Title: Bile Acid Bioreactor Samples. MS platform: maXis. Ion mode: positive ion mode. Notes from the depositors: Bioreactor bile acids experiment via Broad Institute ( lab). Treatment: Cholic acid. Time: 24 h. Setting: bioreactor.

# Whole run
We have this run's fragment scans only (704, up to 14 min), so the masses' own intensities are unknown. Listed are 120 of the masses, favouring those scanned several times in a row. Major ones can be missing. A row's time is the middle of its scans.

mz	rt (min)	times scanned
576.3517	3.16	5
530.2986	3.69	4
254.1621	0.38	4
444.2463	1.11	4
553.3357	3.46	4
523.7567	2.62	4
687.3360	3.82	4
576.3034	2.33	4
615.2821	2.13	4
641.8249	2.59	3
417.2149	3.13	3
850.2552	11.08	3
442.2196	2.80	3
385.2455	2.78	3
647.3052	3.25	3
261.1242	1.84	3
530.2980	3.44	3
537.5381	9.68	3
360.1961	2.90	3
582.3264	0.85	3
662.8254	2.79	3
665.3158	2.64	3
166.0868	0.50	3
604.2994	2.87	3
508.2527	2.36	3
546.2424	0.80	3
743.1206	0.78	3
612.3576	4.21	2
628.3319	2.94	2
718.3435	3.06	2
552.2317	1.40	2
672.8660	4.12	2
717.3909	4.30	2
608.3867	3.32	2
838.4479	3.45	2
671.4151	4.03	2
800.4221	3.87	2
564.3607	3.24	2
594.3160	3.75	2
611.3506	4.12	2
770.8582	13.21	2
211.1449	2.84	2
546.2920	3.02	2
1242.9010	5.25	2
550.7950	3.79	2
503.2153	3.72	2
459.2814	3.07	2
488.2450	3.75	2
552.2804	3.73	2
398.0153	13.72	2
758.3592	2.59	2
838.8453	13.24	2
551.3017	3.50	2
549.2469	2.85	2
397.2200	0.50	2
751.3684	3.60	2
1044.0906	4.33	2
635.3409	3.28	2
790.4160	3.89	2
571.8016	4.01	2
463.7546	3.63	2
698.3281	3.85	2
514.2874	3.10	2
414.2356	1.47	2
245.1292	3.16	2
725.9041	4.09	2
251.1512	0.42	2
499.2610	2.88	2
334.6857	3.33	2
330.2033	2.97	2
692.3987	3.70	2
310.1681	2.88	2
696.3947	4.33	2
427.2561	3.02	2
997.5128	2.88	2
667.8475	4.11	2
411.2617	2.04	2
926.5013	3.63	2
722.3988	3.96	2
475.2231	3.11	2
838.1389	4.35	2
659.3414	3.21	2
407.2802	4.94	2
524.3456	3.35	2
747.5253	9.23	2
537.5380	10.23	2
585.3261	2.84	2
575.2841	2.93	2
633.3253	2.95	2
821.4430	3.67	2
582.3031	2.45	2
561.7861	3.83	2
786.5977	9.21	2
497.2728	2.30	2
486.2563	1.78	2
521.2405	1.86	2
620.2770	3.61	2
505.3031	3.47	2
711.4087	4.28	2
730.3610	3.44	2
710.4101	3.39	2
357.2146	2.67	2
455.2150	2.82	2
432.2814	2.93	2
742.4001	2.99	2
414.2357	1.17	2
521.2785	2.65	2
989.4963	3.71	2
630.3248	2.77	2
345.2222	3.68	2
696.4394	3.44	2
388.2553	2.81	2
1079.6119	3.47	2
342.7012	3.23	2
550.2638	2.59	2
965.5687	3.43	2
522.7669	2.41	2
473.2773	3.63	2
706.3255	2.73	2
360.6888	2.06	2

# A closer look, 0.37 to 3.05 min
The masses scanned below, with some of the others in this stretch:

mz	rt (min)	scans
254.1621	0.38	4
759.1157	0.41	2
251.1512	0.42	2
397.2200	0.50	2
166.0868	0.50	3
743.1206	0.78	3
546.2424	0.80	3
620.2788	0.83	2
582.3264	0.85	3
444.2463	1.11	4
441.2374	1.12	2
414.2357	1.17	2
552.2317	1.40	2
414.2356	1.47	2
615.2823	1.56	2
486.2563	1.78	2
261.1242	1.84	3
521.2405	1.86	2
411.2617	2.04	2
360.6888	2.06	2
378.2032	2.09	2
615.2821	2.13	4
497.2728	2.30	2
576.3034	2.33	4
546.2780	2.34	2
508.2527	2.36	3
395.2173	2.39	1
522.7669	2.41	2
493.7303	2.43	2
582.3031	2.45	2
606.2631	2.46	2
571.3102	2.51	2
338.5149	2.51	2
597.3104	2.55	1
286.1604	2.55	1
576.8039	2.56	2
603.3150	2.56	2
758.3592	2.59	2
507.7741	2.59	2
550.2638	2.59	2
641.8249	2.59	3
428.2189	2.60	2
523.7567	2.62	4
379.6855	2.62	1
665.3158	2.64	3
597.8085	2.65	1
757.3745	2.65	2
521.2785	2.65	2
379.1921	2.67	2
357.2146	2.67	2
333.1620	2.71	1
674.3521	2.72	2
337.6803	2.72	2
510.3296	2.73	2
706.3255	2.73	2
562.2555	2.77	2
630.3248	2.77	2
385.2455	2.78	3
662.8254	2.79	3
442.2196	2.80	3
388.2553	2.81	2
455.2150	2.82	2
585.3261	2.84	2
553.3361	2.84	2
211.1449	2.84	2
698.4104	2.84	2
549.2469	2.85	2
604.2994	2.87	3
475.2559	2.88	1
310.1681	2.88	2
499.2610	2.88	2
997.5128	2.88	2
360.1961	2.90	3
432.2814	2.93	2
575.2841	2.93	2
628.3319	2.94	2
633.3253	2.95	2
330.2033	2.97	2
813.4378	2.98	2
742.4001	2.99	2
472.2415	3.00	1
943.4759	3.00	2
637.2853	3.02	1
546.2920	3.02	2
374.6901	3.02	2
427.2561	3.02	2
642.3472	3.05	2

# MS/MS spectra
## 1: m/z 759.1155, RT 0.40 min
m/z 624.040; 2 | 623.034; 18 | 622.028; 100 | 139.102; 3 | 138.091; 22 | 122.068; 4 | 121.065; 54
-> Small ions: 138.091 C8H12NO+, 121.065 C8H9O+.

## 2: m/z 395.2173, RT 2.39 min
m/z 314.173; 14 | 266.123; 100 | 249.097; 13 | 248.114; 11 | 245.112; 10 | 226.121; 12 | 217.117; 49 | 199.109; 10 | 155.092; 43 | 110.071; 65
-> Small ions: 155.092 C6H11N4O+, 110.071 C5H8N3+.

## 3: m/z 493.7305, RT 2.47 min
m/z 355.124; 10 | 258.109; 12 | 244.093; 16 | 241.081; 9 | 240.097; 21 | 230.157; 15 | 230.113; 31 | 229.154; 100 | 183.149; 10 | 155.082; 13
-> Unassigned.

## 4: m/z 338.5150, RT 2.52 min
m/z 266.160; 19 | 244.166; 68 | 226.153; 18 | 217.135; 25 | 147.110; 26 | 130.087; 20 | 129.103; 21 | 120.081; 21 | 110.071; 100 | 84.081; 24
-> Small ions: 120.081 C8H10N+, 110.071 C5H8N3+, 84.081 C5H10N+.

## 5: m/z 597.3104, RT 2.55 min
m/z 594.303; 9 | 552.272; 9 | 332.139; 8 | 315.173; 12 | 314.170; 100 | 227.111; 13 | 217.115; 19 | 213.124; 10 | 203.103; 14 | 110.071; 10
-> Small ions: 110.071 C5H8N3+.

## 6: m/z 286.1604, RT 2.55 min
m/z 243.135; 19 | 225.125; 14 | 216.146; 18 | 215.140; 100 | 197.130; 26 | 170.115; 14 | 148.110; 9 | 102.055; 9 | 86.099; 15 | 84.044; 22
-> Small ions: 102.055 C4H8NO2+, 84.044 C4H6NO+.

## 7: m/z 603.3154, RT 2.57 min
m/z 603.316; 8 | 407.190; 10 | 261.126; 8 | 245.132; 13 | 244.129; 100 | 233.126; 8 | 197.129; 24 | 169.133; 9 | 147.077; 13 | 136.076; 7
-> [M+H]+ of C29H42N6O8; probably CC(C)C(N)C(=O)N1CCCC1C(=O)NC(Cc1ccc(O)cc1)C(=O)N1CCCC1C(=O)NC(CCC(N)=O)C(=O)O or a near isomer.
Peak formulas, by exact mass:
136.076: C8H10NO+
147.077: C5H11N2O3+
169.133: C9H17N2O+
197.129: C10H17N2O2+
244.129: C10H18N3O4+
603.316: C29H43N6O8+ (precursor)

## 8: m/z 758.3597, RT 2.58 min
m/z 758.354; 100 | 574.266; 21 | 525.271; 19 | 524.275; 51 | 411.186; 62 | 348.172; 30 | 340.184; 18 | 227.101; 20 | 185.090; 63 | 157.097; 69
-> Tentative composition C32H52N7O14+.
Peak formulas, by exact mass:
157.097: C7H13N2O2+
185.090: C6H11N5O2+•
348.172: C9H26N5O9+
758.354: C32H52N7O14+ (precursor)

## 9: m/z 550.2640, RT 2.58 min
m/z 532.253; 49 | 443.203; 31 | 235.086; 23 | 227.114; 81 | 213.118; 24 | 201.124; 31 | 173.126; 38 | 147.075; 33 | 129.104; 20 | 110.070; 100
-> Precursor loses H2O to 532.253.

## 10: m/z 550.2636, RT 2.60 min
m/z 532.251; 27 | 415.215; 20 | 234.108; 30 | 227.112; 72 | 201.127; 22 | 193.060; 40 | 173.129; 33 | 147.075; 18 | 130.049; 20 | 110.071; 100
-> Precursor loses H2O to 532.251. Small ions: 130.049 C5H8NO3+.

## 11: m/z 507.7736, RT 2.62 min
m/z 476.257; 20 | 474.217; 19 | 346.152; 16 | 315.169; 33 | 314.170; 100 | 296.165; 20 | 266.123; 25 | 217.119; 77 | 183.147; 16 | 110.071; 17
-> Small ions: 110.071 C5H8N3+.

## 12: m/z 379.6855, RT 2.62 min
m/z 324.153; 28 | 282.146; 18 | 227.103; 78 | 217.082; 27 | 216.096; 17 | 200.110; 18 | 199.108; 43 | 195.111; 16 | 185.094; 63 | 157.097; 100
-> Small ions: 157.097 C7H13N2O2+.

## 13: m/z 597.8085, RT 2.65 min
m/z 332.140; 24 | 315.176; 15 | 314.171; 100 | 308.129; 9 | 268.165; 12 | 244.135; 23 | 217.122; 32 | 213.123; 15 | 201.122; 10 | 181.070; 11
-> Unknown.

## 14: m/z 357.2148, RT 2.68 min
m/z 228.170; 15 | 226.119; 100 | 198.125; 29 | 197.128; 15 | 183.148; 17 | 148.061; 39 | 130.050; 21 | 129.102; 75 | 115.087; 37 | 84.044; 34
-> C16H29N4O5+; most likely C16H28N4O5 as [M+H]+. No structure assigned.
Peak formulas, by exact mass:
84.044: C4H6NO+
115.087: C5H11N2O+
129.102: C6H13N2O+
130.050: C5H8NO3+
183.148: C10H19N2O+
197.128: C10H17N2O2+
226.119: C10H16N3O3+
228.170: C11H22N3O2+
Ranked candidates for C16H28N4O5 [M+H]+:
Pro-Gln-Ile, CCC(C)C(NC(=O)C(CCC(N)=O)NC(=O)C1CCCN1)C(=O)O 0.16
none of these 0.84

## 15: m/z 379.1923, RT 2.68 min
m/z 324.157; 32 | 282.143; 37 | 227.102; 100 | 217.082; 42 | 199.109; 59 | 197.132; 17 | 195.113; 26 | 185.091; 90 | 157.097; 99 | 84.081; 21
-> Small ions: 157.097 C7H13N2O2+, 84.081 C5H10N+.

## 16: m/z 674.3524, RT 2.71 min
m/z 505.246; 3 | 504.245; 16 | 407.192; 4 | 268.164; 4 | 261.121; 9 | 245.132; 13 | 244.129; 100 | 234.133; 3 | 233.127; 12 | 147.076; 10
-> [M+H]+ of C32H47N7O9; a weak lead is CC(N)C(=O)NC(C(=O)N1CCCC1C(=O)NC(Cc1ccc(O)cc1)C(=O)N1CCCC1C(=O)NC(CCC(N)=O)C(=O)O)C(C)C or something close to it.
Peak formulas, by exact mass:
147.076: C5H11N2O3+
233.127: C11H15N5O+•
244.129: C10H18N3O4+
504.245: C24H34N5O7+

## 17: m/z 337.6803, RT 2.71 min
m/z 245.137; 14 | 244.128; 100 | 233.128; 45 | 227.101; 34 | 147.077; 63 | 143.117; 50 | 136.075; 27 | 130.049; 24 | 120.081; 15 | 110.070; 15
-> Small ions: 130.049 C5H8NO3+, 120.081 C8H10N+.

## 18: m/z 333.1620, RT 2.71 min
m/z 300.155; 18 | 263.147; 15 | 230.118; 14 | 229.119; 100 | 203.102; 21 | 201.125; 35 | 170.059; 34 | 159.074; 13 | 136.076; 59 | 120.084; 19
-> No confident match or formula.

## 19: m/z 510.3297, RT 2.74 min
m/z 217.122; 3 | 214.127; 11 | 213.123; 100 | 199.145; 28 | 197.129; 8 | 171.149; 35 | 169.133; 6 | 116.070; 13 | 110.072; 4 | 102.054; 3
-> [M+H]+ of C25H43N5O6; probably CC(C)C(N)C(=O)NC(C(=O)NC(C(=O)N1CCCC1C(=O)N1CCCC1C(=O)O)C(C)C)C(C)C or a near isomer. Likely class: Polypeptides.
Peak formulas, by exact mass:
110.072: C5H8N3+
116.070: C5H10NO2+
169.133: C9H17N2O+
171.149: C9H19N2O+
197.129: C10H17N2O2+
199.145: C10H19N2O2+
213.123: C10H17N2O3+

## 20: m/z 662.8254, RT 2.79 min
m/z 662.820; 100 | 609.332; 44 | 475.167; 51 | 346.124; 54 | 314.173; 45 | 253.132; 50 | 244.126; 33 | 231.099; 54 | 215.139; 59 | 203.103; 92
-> No annotation.

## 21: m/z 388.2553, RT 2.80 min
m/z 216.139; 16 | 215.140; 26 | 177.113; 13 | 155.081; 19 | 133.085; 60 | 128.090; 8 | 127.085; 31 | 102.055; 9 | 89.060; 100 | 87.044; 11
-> [M+NH4]+ of C16H34O9, probably Octaethylene glycol, OCCOCCOCCOCCOCCOCCOCCOCCO. Likely class: Organooxygen compounds. A better scan would help confirm this.
Peak formulas, by exact mass:
87.044: C4H7O2+
89.060: C4H9O2+ from *CCOCCO
133.085: C6H13O3+ from *CCOCCOCCO
177.113: C8H17O4+ from *CCOCCOCCOCCO
Ranked candidates for C16H34O9 [M+NH4]+:
Octaethylene glycol, OCCOCCOCCOCCOCCOCCOCCOCCO 0.85
none of these 0.15

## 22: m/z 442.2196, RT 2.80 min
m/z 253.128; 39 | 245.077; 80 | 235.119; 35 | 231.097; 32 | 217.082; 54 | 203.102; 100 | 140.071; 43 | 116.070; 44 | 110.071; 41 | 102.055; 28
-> Candidate ion formulas, none certain: C20H32N3O8+ 0.39. Small ions: 140.071 C7H10NO2+, 116.070 C5H10NO2+, 110.071 C5H8N3+, 102.055 C4H8NO2+.

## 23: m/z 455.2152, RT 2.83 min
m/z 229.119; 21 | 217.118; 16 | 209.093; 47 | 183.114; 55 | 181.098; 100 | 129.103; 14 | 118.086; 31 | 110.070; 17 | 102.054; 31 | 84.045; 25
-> C20H31N4O8+; most likely C20H32N4O9 as [M+H-H2O]+. No structure assigned. A better scan would help confirm this.
Peak formulas, by exact mass:
102.054: C4H8NO2+
118.086: C5H12NO2+
129.103: C6H13N2O+
181.098: C9H13N2O2+
209.093: C10H13N2O3+
217.118: C9H17N2O4+
229.119: C10H17N2O4+
Ranked candidates for C20H32N4O9 [M+H-H2O]+:
CC(C)C(NC(=O)C(CCC(=O)O)NC(=O)C1CCCN1C(=O)C(N)CCC(=O)O)C(=O)O (in silico) 0.13
none of these 0.87

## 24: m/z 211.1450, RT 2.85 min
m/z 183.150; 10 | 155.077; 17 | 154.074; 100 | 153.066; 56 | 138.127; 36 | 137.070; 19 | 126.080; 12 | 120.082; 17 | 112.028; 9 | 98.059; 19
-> [M+H]+ of C11H18N2O2; a weak lead is Cyclo(proline-leucine), CC(C)CC1NC(=O)C2CCCN2C1=O or something close to it. Likely class: Carboxylic acids and derivatives.
Peak formulas, by exact mass:
137.070: C7H9N2O+
138.127: C9H16N+
153.066: C7H9N2O2+
154.074: C7H10N2O2+•
183.150: C10H19N2O+

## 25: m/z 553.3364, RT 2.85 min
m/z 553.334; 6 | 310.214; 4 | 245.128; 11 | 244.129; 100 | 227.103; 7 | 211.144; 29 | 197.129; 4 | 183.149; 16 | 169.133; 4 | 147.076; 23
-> [M+H]+ of C26H44N6O7; a weak lead is CC(C)CC(N)C(=O)N1CCCC1C(=O)NC(C(=O)N1CCCC1C(=O)NC(CCC(N)=O)C(=O)O)C(C)C or something close to it.
Peak formulas, by exact mass:
147.076: C5H11N2O3+
183.149: C10H19N2O+
197.129: C10H17N2O2+
211.144: C11H19N2O2+
244.129: C10H18N3O4+
245.128: C14H17N2O2+
553.334: C26H45N6O7+ (precursor)

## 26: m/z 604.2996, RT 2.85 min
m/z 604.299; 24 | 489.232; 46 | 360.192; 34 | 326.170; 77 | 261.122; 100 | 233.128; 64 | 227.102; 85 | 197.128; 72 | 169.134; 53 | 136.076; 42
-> [M+H]+ of C29H41N5O9; probably beta-casochemotide-1, CC(C)C(NC(=O)C1CCCN1C(=O)C(N)Cc1ccc(O)cc1)C(=O)NC(CCC(=O)O)C(=O)N1CCCC1C(=O)O or a near isomer. Likely class: Polypeptides.
Peak formulas, by exact mass:
136.076: C8H10NO+
169.134: C9H17N2O+
197.128: C10H17N2O2+
227.102: C10H15N2O4+
233.128: C13H17N2O2+
326.170: C15H24N3O5+
360.192: C19H26N3O4+
604.299: C29H42N5O9+ (precursor)

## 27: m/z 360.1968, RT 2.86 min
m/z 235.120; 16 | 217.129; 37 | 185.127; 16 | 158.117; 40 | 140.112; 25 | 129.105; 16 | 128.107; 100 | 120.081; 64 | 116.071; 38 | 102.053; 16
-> C16H30N3O4S+; most likely C16H29N3O4S as [M+H]+. No structure assigned. A better scan would help confirm this.
Peak formulas, by exact mass:
116.071: C5H10NO2+
120.081: C8H10N+
128.107: C7H14NO+
158.117: C8H16NO2+
235.120: C13H17NO3+•
Ranked candidates for C16H29N3O4S [M+H]+:
Met-Pro-Ile, CCC(C)C(NC(=O)C1CCCN1C(=O)C(N)CCSC)C(=O)O 0.21
Met-Pro-Leu, CSCCC(N)C(=O)N1CCCC1C(=O)NC(CC(C)C)C(=O)O 0.17
none of these 0.62

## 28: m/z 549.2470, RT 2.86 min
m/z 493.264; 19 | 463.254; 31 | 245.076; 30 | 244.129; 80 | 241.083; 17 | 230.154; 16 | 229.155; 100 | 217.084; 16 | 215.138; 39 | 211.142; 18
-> Not annotated.

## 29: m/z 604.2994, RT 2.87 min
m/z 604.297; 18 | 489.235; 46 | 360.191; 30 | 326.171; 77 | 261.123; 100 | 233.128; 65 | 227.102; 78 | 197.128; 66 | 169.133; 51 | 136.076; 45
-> [M+H]+ of C29H41N5O9; probably beta-casochemotide-1, CC(C)C(NC(=O)C1CCCN1C(=O)C(N)Cc1ccc(O)cc1)C(=O)NC(CCC(=O)O)C(=O)N1CCCC1C(=O)O or a near isomer. Likely class: Polypeptides.
Peak formulas, by exact mass:
136.076: C8H10NO+
169.133: C9H17N2O+
197.128: C10H17N2O2+
227.102: C10H15N2O4+
233.128: C13H17N2O2+
261.123: C14H17N2O3+
326.171: C15H24N3O5+
360.191: C19H26N3O4+
489.235: C24H33N4O7+
604.297: C29H42N5O9+ (precursor)

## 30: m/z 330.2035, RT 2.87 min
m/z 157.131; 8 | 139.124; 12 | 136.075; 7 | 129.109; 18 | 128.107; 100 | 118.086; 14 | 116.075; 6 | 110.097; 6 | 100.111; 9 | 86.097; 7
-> C15H28N3O5+; most likely C15H27N3O5 as [M+H]+. No structure assigned. A better scan would help confirm this.
Peak formulas, by exact mass:
86.097: C5H12N+
100.111: C6H14N+
110.097: C7H12N+
118.086: C5H12NO2+
128.107: C7H14NO+
136.075: C8H10NO+

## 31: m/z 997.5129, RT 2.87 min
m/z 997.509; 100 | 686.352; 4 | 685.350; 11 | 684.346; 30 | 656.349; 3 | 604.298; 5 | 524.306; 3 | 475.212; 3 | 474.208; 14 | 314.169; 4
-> C46H69N12O13+; most likely C46H68N12O13 as [M+H]+. No structure assigned.
Peak formulas, by exact mass:
314.169: C10H20N9O3+
997.509: C46H69N12O13+ (precursor)
Ranked candidates for C46H68N12O13 [M+H]+:
CC(C)CC(NC(=O)C1CCCN1C(=O)C(CCC(N)=O)NC(=O)C(Cc1cnc[nH]1)NC(=O)C1CCCN1C(=O)C1CCC(=O)N1)C(=O)N1CCCC1C(=O)N1CCCC1C(=O)NC(C(=O)O)C(C)O (in silico) 0.08
CCC(C)C(NC(=O)C1CCCN1C(=O)C(CCC(N)=O)NC(=O)C(Cc1cnc[nH]1)NC(=O)C1CCCN1C(=O)C1CCC(=O)N1)C(=O)N1CCCC1C(=O)N1CCCC1C(=O)NC(C(=O)O)C(C)O (in silico) 0.03
none of these 0.89

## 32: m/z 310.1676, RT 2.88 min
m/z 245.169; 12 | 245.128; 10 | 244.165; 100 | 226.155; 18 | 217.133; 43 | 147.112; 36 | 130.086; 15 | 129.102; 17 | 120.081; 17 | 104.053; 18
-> Small ions: 130.086 C6H12NO2+, 129.102 C6H13N2O+, 120.081 C8H10N+.

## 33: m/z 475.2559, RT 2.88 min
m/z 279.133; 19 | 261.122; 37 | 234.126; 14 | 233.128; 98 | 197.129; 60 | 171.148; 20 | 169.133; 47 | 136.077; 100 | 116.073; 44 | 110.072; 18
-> C24H35N4O6+; most likely C24H34N4O6 as [M+H]+. No structure assigned. Likely class: Polypeptides.
Peak formulas, by exact mass:
110.072: C5H8N3+
169.133: C9H17N2O+
171.148: C9H19N2O+
197.129: C10H17N2O2+
233.128: C13H17N2O2+
279.133: C14H19N2O4+
Ranked candidates for C24H34N4O6 [M+H]+:
CC(C)C(N)C(=O)N1CCCC1C(=O)NC(Cc1ccc(O)cc1)C(=O)N1CCCC1C(=O)O (in silico) 0.19
none of these 0.81

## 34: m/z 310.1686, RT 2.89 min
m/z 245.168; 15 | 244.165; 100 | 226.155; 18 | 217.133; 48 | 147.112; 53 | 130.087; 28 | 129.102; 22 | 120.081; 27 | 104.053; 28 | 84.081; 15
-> Small ions: 130.087 C6H12NO2+, 129.102 C6H13N2O+, 120.081 C8H10N+, 84.081 C5H10N+.

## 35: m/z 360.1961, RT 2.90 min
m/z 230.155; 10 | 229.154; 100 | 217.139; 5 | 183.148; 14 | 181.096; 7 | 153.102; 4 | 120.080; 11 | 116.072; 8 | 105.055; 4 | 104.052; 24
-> C16H30N3O4S+; most likely C16H29N3O4S as [M+H]+. No structure assigned.
Peak formulas, by exact mass:
104.052: C4H10NS+
116.072: C5H10NO2+
120.080: C8H10N+
153.102: C8H13N2O+
181.096: C9H13N2O2+
183.148: C10H19N2O+
229.154: C11H21N2O3+
Ranked candidates for C16H29N3O4S [M+H]+:
Met-Pro-Ile, CCC(C)C(NC(=O)C1CCCN1C(=O)C(N)CCSC)C(=O)O 0.26
Met-Pro-Leu, CSCCC(N)C(=O)N1CCCC1C(=O)NC(CC(C)C)C(=O)O 0.21
none of these 0.53

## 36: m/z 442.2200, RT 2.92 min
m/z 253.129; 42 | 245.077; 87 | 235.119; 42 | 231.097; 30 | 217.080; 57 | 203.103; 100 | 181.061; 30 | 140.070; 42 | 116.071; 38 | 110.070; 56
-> Small ions: 116.071 C5H10NO2+.

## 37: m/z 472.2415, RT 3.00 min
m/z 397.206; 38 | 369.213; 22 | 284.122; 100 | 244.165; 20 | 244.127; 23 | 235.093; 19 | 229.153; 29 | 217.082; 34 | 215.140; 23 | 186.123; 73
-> Tentative composition C20H34N5O8+.
Peak formulas, by exact mass:
186.123: C8H16N3O2+
215.140: C10H19N2O3+
217.082: C8H13N2O5+
235.093: C8H15N2O6+
244.165: C11H22N3O3+
369.213: C17H29N4O5+

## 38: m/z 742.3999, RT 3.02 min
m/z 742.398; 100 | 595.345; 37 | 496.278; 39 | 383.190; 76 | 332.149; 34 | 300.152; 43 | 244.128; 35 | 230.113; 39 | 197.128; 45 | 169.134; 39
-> [M+H]+ of C33H55N7O12; a weak lead is CCC(C)C(NC(=O)C(CCC(=O)O)NC(=O)CNC(=O)C1CCCN1C(=O)C(N)C(C)C)C(=O)NC(C(=O)NC(CCC(=O)O)C(=O)O)C(C)C or something close to it. A better scan would help confirm this.
Peak formulas, by exact mass:
169.134: C9H17N2O+
197.128: C10H17N2O2+
230.113: C9H16N3O4+
244.128: C10H18N3O4+
300.152: C8H22N5O7+
332.149: C18H22NO5+
383.190: C16H31O10+
742.398: C33H56N7O12+ (precursor)

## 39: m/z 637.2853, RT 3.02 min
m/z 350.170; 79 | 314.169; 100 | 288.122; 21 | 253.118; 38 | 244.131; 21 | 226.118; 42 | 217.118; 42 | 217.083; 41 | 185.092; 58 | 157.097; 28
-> Small ions: 157.097 C7H13N2O2+.

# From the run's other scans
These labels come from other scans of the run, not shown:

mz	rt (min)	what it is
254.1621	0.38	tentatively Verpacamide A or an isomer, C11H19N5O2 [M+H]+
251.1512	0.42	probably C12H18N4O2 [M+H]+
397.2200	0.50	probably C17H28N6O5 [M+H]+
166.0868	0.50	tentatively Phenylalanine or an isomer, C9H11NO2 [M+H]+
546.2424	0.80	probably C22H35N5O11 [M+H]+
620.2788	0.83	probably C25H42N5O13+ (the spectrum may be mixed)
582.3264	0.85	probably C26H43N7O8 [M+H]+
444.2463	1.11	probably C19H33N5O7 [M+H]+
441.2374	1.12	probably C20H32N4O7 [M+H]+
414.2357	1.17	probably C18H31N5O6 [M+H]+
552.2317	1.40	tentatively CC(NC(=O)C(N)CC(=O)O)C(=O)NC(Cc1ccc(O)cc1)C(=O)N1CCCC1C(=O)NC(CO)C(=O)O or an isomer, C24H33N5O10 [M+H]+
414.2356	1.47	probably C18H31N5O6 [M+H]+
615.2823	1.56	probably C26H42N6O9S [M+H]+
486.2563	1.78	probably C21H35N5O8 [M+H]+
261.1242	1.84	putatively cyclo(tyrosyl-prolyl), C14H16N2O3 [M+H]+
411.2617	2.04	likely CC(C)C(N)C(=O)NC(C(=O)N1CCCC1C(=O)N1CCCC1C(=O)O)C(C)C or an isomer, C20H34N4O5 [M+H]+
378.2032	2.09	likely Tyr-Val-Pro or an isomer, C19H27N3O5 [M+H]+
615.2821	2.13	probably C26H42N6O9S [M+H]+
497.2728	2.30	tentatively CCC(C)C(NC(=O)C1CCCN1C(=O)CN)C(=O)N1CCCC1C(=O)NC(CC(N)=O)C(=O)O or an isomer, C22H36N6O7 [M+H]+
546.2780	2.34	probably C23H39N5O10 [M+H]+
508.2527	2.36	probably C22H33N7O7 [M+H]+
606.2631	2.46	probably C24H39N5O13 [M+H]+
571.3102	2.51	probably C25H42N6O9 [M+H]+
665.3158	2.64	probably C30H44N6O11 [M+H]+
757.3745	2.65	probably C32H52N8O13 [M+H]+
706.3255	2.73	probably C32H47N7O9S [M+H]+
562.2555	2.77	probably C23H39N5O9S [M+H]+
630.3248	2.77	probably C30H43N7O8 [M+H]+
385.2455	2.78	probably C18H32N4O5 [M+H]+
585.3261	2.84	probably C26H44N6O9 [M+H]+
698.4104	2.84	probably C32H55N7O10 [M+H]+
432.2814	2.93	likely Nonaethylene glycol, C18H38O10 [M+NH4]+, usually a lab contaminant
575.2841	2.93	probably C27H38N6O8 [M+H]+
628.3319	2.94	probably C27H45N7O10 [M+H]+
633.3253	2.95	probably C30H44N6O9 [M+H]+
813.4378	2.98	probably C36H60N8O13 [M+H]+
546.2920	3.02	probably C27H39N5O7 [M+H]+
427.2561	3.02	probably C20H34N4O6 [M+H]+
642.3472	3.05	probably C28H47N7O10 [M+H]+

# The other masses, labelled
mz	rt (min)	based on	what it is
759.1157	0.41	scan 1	no label
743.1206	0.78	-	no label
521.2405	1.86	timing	probably [2M+H]+ of the molecule that gives 261.1242 (putatively cyclo(tyrosyl-prolyl))
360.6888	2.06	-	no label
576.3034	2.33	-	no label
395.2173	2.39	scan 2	no label
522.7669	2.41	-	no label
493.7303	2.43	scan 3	no label
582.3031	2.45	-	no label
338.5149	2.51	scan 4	no label
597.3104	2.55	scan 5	no label
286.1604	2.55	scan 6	no label
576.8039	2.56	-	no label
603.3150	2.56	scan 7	likely CC(C)C(N)C(=O)N1CCCC1C(=O)NC(Cc1ccc(O)cc1)C(=O)N1CCCC1C(=O)NC(CCC(N)=O)C(=O)O or an isomer, C29H42N6O8 [M+H]+
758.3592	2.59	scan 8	tentatively C32H52N7O14+
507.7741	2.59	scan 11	no label
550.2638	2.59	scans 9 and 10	no label
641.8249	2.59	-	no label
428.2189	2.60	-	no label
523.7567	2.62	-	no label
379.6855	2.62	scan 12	no label
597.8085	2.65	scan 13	no label
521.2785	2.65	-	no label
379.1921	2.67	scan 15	no label
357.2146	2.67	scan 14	probably C16H28N4O5 [M+H]+
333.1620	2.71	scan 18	no label
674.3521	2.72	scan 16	tentatively CC(N)C(=O)NC(C(=O)N1CCCC1C(=O)NC(Cc1ccc(O)cc1)C(=O)N1CCCC1C(=O)NC(CCC(N)=O)C(=O)O)C(C)C or an isomer, C32H47N7O9 [M+H]+
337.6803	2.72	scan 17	no label
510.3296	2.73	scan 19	likely CC(C)C(N)C(=O)NC(C(=O)NC(C(=O)N1CCCC1C(=O)N1CCCC1C(=O)O)C(C)C)C(C)C or an isomer, C25H43N5O6 [M+H]+
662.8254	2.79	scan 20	no label
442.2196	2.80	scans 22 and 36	no label
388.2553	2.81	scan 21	likely Octaethylene glycol, C16H34O9 [M+NH4]+, usually a lab contaminant
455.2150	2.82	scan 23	probably C20H32N4O9 [M+H-H2O]+
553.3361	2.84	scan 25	tentatively CC(C)CC(N)C(=O)N1CCCC1C(=O)NC(C(=O)N1CCCC1C(=O)NC(CCC(N)=O)C(=O)O)C(C)C or an isomer, C26H44N6O7 [M+H]+
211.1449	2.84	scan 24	tentatively Cyclo(proline-leucine) or an isomer, C11H18N2O2 [M+H]+
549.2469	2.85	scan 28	no label
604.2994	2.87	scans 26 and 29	likely beta-casochemotide-1 or an isomer, C29H41N5O9 [M+H]+
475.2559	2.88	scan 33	probably C24H34N4O6 [M+H]+
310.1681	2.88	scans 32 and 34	no label
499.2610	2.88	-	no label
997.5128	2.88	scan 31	probably C46H68N12O13 [M+H]+
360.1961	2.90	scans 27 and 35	probably C16H29N3O4S [M+H]+
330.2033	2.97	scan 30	probably C15H27N3O5 [M+H]+
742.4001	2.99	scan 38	tentatively CCC(C)C(NC(=O)C(CCC(=O)O)NC(=O)CNC(=O)C1CCCN1C(=O)C(N)C(C)C)C(=O)NC(C(=O)NC(CCC(=O)O)C(=O)O)C(C)C or an isomer, C33H55N7O12 [M+H]+
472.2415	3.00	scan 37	tentatively C20H34N5O8+
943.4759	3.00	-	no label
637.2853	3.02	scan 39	no label
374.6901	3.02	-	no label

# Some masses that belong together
- At 1.84 min, 2 masses probably come from one molecule, putatively cyclo(tyrosyl-prolyl) (C14H16N2O3): 261.1242 [M+H]+ and 521.2405 [2M+H]+.